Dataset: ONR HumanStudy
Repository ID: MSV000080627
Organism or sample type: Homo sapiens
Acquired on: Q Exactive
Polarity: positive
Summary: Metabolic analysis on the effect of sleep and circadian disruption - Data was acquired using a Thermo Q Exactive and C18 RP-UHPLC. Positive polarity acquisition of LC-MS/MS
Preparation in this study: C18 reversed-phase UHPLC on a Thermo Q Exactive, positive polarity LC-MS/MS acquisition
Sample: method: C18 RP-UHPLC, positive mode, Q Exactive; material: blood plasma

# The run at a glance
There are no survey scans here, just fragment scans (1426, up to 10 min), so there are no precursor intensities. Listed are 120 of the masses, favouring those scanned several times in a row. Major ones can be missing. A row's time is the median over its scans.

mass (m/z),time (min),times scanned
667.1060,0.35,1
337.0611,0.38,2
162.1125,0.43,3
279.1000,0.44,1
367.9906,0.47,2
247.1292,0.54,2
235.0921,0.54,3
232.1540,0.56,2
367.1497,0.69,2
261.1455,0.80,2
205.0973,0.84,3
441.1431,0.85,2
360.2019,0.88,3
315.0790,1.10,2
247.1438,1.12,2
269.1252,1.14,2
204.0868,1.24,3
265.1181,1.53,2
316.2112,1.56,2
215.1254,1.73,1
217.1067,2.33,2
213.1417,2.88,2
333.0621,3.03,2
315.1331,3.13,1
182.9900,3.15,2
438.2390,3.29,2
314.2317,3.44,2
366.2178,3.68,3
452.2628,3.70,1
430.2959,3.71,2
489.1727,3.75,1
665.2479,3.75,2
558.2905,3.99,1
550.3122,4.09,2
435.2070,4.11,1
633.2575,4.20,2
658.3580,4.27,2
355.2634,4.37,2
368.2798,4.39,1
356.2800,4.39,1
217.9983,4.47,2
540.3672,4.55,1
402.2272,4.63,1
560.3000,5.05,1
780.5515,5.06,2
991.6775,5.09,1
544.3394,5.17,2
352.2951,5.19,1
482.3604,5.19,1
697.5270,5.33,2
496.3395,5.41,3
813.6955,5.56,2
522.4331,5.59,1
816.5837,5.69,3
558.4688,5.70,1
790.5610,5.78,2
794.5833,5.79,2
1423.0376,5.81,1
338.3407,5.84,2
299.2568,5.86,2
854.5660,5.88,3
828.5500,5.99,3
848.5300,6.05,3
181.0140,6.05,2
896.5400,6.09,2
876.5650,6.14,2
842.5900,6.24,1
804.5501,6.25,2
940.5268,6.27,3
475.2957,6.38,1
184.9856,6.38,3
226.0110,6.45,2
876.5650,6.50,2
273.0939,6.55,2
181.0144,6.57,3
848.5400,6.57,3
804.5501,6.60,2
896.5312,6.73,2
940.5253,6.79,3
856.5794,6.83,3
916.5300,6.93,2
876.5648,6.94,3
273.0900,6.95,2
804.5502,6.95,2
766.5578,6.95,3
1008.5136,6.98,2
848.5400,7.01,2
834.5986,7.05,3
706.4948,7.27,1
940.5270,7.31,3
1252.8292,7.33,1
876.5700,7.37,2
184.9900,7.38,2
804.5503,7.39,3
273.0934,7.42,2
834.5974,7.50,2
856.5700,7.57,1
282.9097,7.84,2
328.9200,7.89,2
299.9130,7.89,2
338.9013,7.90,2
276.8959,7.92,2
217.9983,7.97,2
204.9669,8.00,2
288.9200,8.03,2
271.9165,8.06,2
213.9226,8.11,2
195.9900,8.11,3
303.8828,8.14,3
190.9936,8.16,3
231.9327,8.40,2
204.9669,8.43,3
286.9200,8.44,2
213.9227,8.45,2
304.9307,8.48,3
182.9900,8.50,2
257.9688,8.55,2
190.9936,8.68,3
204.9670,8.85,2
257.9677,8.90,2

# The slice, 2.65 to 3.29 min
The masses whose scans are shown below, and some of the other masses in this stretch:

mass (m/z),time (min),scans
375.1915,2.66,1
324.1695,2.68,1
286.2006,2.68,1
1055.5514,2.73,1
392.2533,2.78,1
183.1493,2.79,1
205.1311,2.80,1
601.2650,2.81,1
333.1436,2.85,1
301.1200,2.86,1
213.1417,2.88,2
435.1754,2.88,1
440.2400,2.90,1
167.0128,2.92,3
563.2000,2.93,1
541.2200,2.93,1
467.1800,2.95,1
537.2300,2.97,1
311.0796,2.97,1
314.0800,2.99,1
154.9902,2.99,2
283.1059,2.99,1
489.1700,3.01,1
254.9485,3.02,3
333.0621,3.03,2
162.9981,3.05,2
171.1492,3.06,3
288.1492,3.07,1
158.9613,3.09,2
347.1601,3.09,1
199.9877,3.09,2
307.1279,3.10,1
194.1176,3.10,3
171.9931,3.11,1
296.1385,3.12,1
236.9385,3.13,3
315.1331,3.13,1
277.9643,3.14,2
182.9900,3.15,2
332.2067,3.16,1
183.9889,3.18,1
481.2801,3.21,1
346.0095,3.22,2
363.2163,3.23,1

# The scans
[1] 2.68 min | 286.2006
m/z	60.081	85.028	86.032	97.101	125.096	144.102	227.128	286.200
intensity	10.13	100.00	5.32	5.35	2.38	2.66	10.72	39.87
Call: The ion is C15H28NO4+. Confidence 1.00.
Fragment ions: m/z 286.200 C15H28NO4+ precursor; m/z 227.128 C12H19O4+ (C3H9N lost); m/z 97.101 C7H13+; m/z 85.028 C4H5O2+; m/z 60.081 C3H10N+

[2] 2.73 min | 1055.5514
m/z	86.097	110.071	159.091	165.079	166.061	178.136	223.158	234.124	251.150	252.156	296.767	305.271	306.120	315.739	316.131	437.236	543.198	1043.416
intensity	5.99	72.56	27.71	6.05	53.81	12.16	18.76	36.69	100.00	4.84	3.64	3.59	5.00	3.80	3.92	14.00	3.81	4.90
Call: C49H75N12O14+; most likely C49H74N12O14 as [M+H]+. No structure assigned. Confidence 0.72. Class: Polypeptides.
Fragment ions: m/z 234.124 C12H16N3O2+; m/z 223.158 C13H21NO2+•; m/z 178.136 C12H18O+•; m/z 166.061 C7H8N3O2+; m/z 159.091 C10H11N2+; m/z 110.071 C5H8N3+; m/z 86.097 C5H12N+

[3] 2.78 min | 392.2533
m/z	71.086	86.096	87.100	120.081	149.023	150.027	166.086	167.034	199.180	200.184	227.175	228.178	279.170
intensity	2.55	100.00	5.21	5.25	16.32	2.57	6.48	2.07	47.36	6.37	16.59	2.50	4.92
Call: Tentatively Leu-Leu-Phe, CC(C)CC(N)C(=O)NC(CC(C)C)C(=O)NC(Cc1ccccc1)C(=O)O or a related isomer (C21H33N3O4, [M+H]+). Confidence 0.52. Class: Polypeptides.
Ranked candidates for C21H33N3O4 [M+H]+: Leu-Leu-Phe, CC(C)CC(N)C(=O)NC(CC(C)C)C(=O)NC(Cc1ccccc1)C(=O)O (23%); Leu-Ile-Phe, CCC(C)C(NC(=O)C(N)CC(C)C)C(=O)NC(Cc1ccccc1)C(=O)O (10%); Ile-Leu-Phe, CCC(C)C(N)C(=O)NC(CC(C)C)C(=O)NC(Cc1ccccc1)C(=O)O (6%); Ile-Ile-Phe, CCC(C)C(N)C(=O)NC(C(=O)NC(Cc1ccccc1)C(=O)O)C(C)CC (6%); other (55%)
Fragment ions: m/z 279.170 C15H23N2O3+; m/z 227.175 C12H23N2O2+; m/z 199.180 C11H23N2O+; m/z 166.086 C9H12NO2+; m/z 149.023 C8H5O3+; m/z 120.081 C8H10N+; m/z 86.096 C5H12N+

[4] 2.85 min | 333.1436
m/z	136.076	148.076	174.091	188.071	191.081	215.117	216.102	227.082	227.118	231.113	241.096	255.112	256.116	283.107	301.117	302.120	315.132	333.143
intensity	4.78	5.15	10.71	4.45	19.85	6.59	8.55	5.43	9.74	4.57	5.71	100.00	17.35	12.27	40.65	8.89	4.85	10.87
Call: C17H21N2O5+; most likely C17H20N2O5 as [M+H]+. No structure assigned. Confidence 0.97.
Fragment ions: m/z 333.143 C17H21N2O5+ precursor; m/z 315.132 C17H19N2O4+ (H2O lost); m/z 301.117 C16H17N2O4+ (CH4O lost); m/z 283.107 C16H15N2O3+; m/z 255.112 C15H15N2O2+ (C2H6O3 lost); m/z 241.096 C14H13N2O2+ (C3H8O3 lost); m/z 231.113 C13H15N2O2+; m/z 227.118 C14H15N2O+; m/z 227.082 C13H11N2O2+; m/z 216.102 C13H14NO2+; m/z 215.117 C13H15N2O+; m/z 191.081 C10H11N2O2+; m/z 188.071 C11H10NO2+; m/z 174.091 C11H12NO+; m/z 148.076 C9H10NO+; m/z 136.076 C8H10NO+

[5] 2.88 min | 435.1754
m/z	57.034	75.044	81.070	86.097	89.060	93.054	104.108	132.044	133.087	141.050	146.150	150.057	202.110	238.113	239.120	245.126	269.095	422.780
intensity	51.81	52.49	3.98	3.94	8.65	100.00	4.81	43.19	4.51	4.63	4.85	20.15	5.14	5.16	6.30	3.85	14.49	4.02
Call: Best ion formula, uncertain: C21H27N2O8+. Confidence 0.63.
Ranked candidates for C21H26N2O8 [M+H]+: O=C(Nc1ccc(Cc2ccc(NC(=O)OCC(O)CO)cc2)cc1)OCC(O)CO (in silico) (18%); other (82%)
Fragment ions: m/z 269.095 C20H13O+; m/z 141.050 C2H9N2O5+; m/z 133.087 C6H13O3+; m/z 132.044 C8H6NO+; m/z 104.108 C5H14NO+; m/z 93.054 C3H9O3+; m/z 89.060 C4H9O2+; m/z 75.044 C3H7O2+; m/z 57.034 C3H5O+

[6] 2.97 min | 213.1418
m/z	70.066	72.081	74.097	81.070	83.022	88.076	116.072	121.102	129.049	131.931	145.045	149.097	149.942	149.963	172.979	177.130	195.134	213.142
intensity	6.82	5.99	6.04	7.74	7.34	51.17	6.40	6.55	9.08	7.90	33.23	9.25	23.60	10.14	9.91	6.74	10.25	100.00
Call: Small ions: 81.070 C6H9+, 74.097 C4H12N+, 72.081 C4H10N+, 70.066 C4H8N+. Formula: undetermined. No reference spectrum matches.

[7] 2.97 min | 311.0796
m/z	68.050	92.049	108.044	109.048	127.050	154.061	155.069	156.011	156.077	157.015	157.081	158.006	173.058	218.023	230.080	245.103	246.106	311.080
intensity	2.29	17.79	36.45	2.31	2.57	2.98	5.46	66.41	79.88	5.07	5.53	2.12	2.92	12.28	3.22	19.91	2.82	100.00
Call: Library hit: Sulfadimethoxine; C12H14N4O4S; [M+H]+; COc1cc(NS(=O)(=O)c2ccc(N)cc2)nc(OC)n1. The isomer Sulfadoxine (COc1ncnc(NS(=O)(=O)c2ccc(N)cc2)c1OC) fits about as well.
Fragment ions: m/z 311.080 C12H15N4O4S+ precursor; m/z 245.103 C12H13N4O2+ (H2O2S lost); m/z 218.023 C6H8N3O4S+ (C6H7N lost); m/z 156.077 C6H10N3O2+; m/z 156.011 C6H6NO2S+; m/z 154.061 C6H8N3O2+; m/z 127.050 C5H7N2O2+; m/z 108.044 C6H6NO+; m/z 92.049 C6H6N+

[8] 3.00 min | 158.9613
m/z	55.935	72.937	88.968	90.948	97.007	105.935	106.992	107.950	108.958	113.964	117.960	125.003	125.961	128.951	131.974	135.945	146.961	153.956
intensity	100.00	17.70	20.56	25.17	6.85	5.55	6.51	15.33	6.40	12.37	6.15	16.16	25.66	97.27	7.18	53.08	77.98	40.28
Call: Reads as salt cluster ion. Confidence 0.80.

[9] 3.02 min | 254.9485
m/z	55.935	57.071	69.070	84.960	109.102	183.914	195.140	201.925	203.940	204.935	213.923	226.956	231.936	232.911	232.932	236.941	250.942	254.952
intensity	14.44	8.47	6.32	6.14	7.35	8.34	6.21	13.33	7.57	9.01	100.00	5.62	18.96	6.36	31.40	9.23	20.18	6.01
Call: Reads as inorganic or metal-containing ion. Confidence 0.80.

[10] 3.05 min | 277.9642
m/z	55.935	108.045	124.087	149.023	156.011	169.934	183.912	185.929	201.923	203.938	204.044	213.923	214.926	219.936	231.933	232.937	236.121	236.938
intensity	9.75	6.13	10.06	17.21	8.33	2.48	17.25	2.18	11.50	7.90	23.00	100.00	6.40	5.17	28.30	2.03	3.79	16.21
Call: Reads as inorganic or metal-containing ion. Confidence 0.80.

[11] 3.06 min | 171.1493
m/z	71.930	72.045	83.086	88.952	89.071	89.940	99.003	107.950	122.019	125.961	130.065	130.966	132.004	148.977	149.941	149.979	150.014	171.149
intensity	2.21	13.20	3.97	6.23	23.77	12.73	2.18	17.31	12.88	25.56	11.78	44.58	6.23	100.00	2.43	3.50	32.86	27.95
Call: Best ion formula, uncertain: C9H19N2O+. Some main peaks are unassigned, so the spectrum may be mixed.

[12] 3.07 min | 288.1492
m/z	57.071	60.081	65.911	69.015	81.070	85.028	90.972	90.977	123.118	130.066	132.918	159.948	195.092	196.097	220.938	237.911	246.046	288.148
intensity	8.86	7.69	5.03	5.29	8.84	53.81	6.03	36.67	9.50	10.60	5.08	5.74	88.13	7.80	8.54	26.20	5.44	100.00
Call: [M+H]+ of C19H17N3; best candidate, uncertain: C.I. Basic Red 9, N=C1C=CC(=C(c2ccc(N)cc2)c2ccc(N)cc2)C=C1.

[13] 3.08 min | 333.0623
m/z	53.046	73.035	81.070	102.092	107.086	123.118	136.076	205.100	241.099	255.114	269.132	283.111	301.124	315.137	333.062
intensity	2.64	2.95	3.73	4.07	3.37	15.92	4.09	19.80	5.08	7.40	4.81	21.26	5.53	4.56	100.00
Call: Appears at about the same time as scan 7, and the two masses fit one molecule, C12H14N4O4S, as [M+H]+ there and [M+Na]+ here. That would make the ion C12H14N4NaO4S+.

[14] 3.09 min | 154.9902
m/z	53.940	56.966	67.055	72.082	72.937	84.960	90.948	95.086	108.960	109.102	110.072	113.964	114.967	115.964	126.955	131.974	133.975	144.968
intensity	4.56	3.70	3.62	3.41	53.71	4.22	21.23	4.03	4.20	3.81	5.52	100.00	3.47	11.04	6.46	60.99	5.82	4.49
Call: Reads as inorganic or metal-containing ion. Confidence 0.80.

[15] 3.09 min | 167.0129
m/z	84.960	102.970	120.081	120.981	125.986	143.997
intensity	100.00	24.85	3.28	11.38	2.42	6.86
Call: Reads as inorganic or metal-containing ion. Confidence 0.80.

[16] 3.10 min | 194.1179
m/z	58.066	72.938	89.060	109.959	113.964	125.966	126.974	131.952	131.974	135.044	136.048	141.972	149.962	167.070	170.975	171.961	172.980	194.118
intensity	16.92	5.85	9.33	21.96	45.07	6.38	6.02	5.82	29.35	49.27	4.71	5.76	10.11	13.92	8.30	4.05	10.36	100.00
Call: Best ion formula, uncertain: C11H16NO2+.

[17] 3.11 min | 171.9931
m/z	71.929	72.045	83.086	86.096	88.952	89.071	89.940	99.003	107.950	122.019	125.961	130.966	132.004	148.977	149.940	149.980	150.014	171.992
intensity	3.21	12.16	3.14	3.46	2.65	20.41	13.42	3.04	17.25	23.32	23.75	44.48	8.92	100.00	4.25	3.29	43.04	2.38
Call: Reads as inorganic or metal-containing ion. Confidence 0.80.

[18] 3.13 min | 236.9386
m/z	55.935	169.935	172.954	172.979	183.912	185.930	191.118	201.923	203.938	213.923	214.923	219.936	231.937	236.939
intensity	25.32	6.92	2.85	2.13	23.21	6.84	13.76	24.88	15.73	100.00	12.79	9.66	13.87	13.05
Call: Reads as inorganic or metal-containing ion. Confidence 0.80.

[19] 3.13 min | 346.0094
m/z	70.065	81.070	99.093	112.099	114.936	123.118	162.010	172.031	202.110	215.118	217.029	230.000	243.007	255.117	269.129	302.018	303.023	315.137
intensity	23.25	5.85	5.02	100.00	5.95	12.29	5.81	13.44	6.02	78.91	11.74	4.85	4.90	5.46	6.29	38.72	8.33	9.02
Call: Mass differences fit CO2 to 302.018. Small ions: 99.093 C5H11N2+, 81.070 C6H9+, 70.065 C4H8N+. Formula: undetermined. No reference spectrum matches.

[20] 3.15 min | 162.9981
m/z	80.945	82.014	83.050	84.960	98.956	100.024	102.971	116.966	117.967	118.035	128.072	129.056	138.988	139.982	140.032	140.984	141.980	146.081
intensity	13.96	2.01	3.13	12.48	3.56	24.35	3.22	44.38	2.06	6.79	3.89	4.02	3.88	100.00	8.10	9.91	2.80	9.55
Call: Reads as inorganic or metal-containing ion. This scan alone may not settle the call. Confidence 0.78.

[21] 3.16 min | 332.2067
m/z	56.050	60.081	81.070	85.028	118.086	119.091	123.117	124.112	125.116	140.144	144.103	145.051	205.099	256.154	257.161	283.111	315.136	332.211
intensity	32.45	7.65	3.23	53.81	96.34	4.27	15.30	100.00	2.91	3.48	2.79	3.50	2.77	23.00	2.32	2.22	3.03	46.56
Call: Fragments are those of a acylcarnitine. Mass fits CAR 9:1;O2, C16H29NO6, as [M+H]+. The places of the oxygens and of any double bond are not determined.
Fragment ions: m/z 256.154 C13H22NO4+ (C3H8O2 lost); m/z 124.112 C8H14N+; m/z 123.117 C9H15+; m/z 118.086 C5H12NO2+; m/z 85.028 C4H5O2+; m/z 60.081 C3H10N+; m/z 56.050 C3H6N+

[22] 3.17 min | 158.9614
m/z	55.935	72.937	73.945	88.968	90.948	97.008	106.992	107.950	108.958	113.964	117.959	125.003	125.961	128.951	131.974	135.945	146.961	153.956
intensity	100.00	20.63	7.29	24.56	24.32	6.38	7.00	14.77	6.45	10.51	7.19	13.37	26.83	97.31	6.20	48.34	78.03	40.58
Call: Reads as salt cluster ion. Confidence 0.80.

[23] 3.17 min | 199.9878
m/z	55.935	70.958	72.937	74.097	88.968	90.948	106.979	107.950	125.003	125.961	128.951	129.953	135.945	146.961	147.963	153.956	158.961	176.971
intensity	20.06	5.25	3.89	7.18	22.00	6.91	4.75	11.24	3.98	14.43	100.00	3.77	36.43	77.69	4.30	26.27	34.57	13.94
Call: Reads as inorganic or metal-containing ion. Confidence 0.80.

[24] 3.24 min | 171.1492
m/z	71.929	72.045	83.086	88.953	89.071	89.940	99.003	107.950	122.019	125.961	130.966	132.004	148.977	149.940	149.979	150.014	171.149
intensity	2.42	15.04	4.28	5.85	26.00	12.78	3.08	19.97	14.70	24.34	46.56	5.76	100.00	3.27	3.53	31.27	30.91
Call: Best ion formula, uncertain: C9H19N2O+. Some main peaks are unassigned, so the spectrum may be mixed.

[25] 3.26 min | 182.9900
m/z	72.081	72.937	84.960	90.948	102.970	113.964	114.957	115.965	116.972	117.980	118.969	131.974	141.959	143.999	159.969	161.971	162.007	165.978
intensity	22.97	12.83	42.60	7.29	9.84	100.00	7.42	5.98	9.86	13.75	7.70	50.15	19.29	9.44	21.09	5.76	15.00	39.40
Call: Reads as inorganic or metal-containing ion. Confidence 0.80.

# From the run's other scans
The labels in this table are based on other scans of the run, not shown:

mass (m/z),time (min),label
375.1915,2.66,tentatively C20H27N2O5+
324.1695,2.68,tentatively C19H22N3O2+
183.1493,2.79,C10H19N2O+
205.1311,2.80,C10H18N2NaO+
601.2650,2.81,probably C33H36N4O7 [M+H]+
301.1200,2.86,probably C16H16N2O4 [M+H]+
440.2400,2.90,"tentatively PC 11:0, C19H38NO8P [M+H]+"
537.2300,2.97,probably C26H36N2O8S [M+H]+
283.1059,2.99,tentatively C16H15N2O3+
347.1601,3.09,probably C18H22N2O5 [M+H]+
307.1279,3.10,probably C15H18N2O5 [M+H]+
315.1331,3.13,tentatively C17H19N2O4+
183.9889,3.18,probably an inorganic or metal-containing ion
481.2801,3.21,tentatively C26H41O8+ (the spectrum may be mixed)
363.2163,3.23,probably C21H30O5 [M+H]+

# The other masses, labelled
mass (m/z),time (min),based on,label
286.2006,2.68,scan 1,C15H28NO4+
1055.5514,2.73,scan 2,probably C49H74N12O14 [M+H]+
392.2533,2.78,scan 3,"tentatively Leu-Leu-Phe or an isomer, C21H33N3O4 [M+H]+"
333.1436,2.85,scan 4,probably C17H20N2O5 [M+H]+
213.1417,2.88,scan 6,not assigned
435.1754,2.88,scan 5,tentatively C21H27N2O8+
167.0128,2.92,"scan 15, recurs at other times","probably an inorganic or metal-containing ion (perhaps background, or a peak's tail)"
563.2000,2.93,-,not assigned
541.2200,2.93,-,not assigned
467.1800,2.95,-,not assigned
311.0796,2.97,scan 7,"putatively Sulfadimethoxine or an isomer, C12H14N4O4S [M+H]+, often an added standard"
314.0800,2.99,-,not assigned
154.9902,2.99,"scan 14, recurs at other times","probably an inorganic or metal-containing ion (perhaps background, or a peak's tail)"
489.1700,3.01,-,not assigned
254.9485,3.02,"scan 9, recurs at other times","probably an inorganic or metal-containing ion (perhaps background, or a peak's tail)"
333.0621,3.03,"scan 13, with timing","probably [M+Na]+ of the molecule that gives 311.0796 (putatively Sulfadimethoxine or an isomer), often an added standard"
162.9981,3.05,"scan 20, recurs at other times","probably an inorganic or metal-containing ion (perhaps background, or a peak's tail)"
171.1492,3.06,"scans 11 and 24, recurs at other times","tentatively C9H19N2O+ (the spectrum may be mixed) (perhaps background, or a peak's tail)"
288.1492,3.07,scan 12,"tentatively C.I. Basic Red 9, C19H17N3 [M+H]+, usually a lab contaminant"
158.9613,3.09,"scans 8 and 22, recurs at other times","probably a salt cluster ion (perhaps background, or a peak's tail)"
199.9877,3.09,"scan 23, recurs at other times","probably an inorganic or metal-containing ion (perhaps background, or a peak's tail)"
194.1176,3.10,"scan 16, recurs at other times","tentatively C11H16NO2+ (perhaps background, or a peak's tail)"
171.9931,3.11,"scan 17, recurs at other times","probably an inorganic or metal-containing ion (perhaps background, or a peak's tail)"
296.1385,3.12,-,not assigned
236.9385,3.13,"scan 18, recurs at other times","probably an inorganic or metal-containing ion (perhaps background, or a peak's tail)"
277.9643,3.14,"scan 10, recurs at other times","probably an inorganic or metal-containing ion (perhaps background, or a peak's tail)"
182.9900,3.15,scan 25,probably an inorganic or metal-containing ion
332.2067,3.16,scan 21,"CAR 9:1;O2, C16H29NO6 [M+H]+"
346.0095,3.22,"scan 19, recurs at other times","not assigned (perhaps background, or a peak's tail)"

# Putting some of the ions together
- At 2.97 min, 2 masses probably come from one molecule, putatively Sulfadimethoxine or an isomer (C12H14N4O4S), often an added standard: 311.0796 [M+H]+ and 333.0621 [M+Na]+.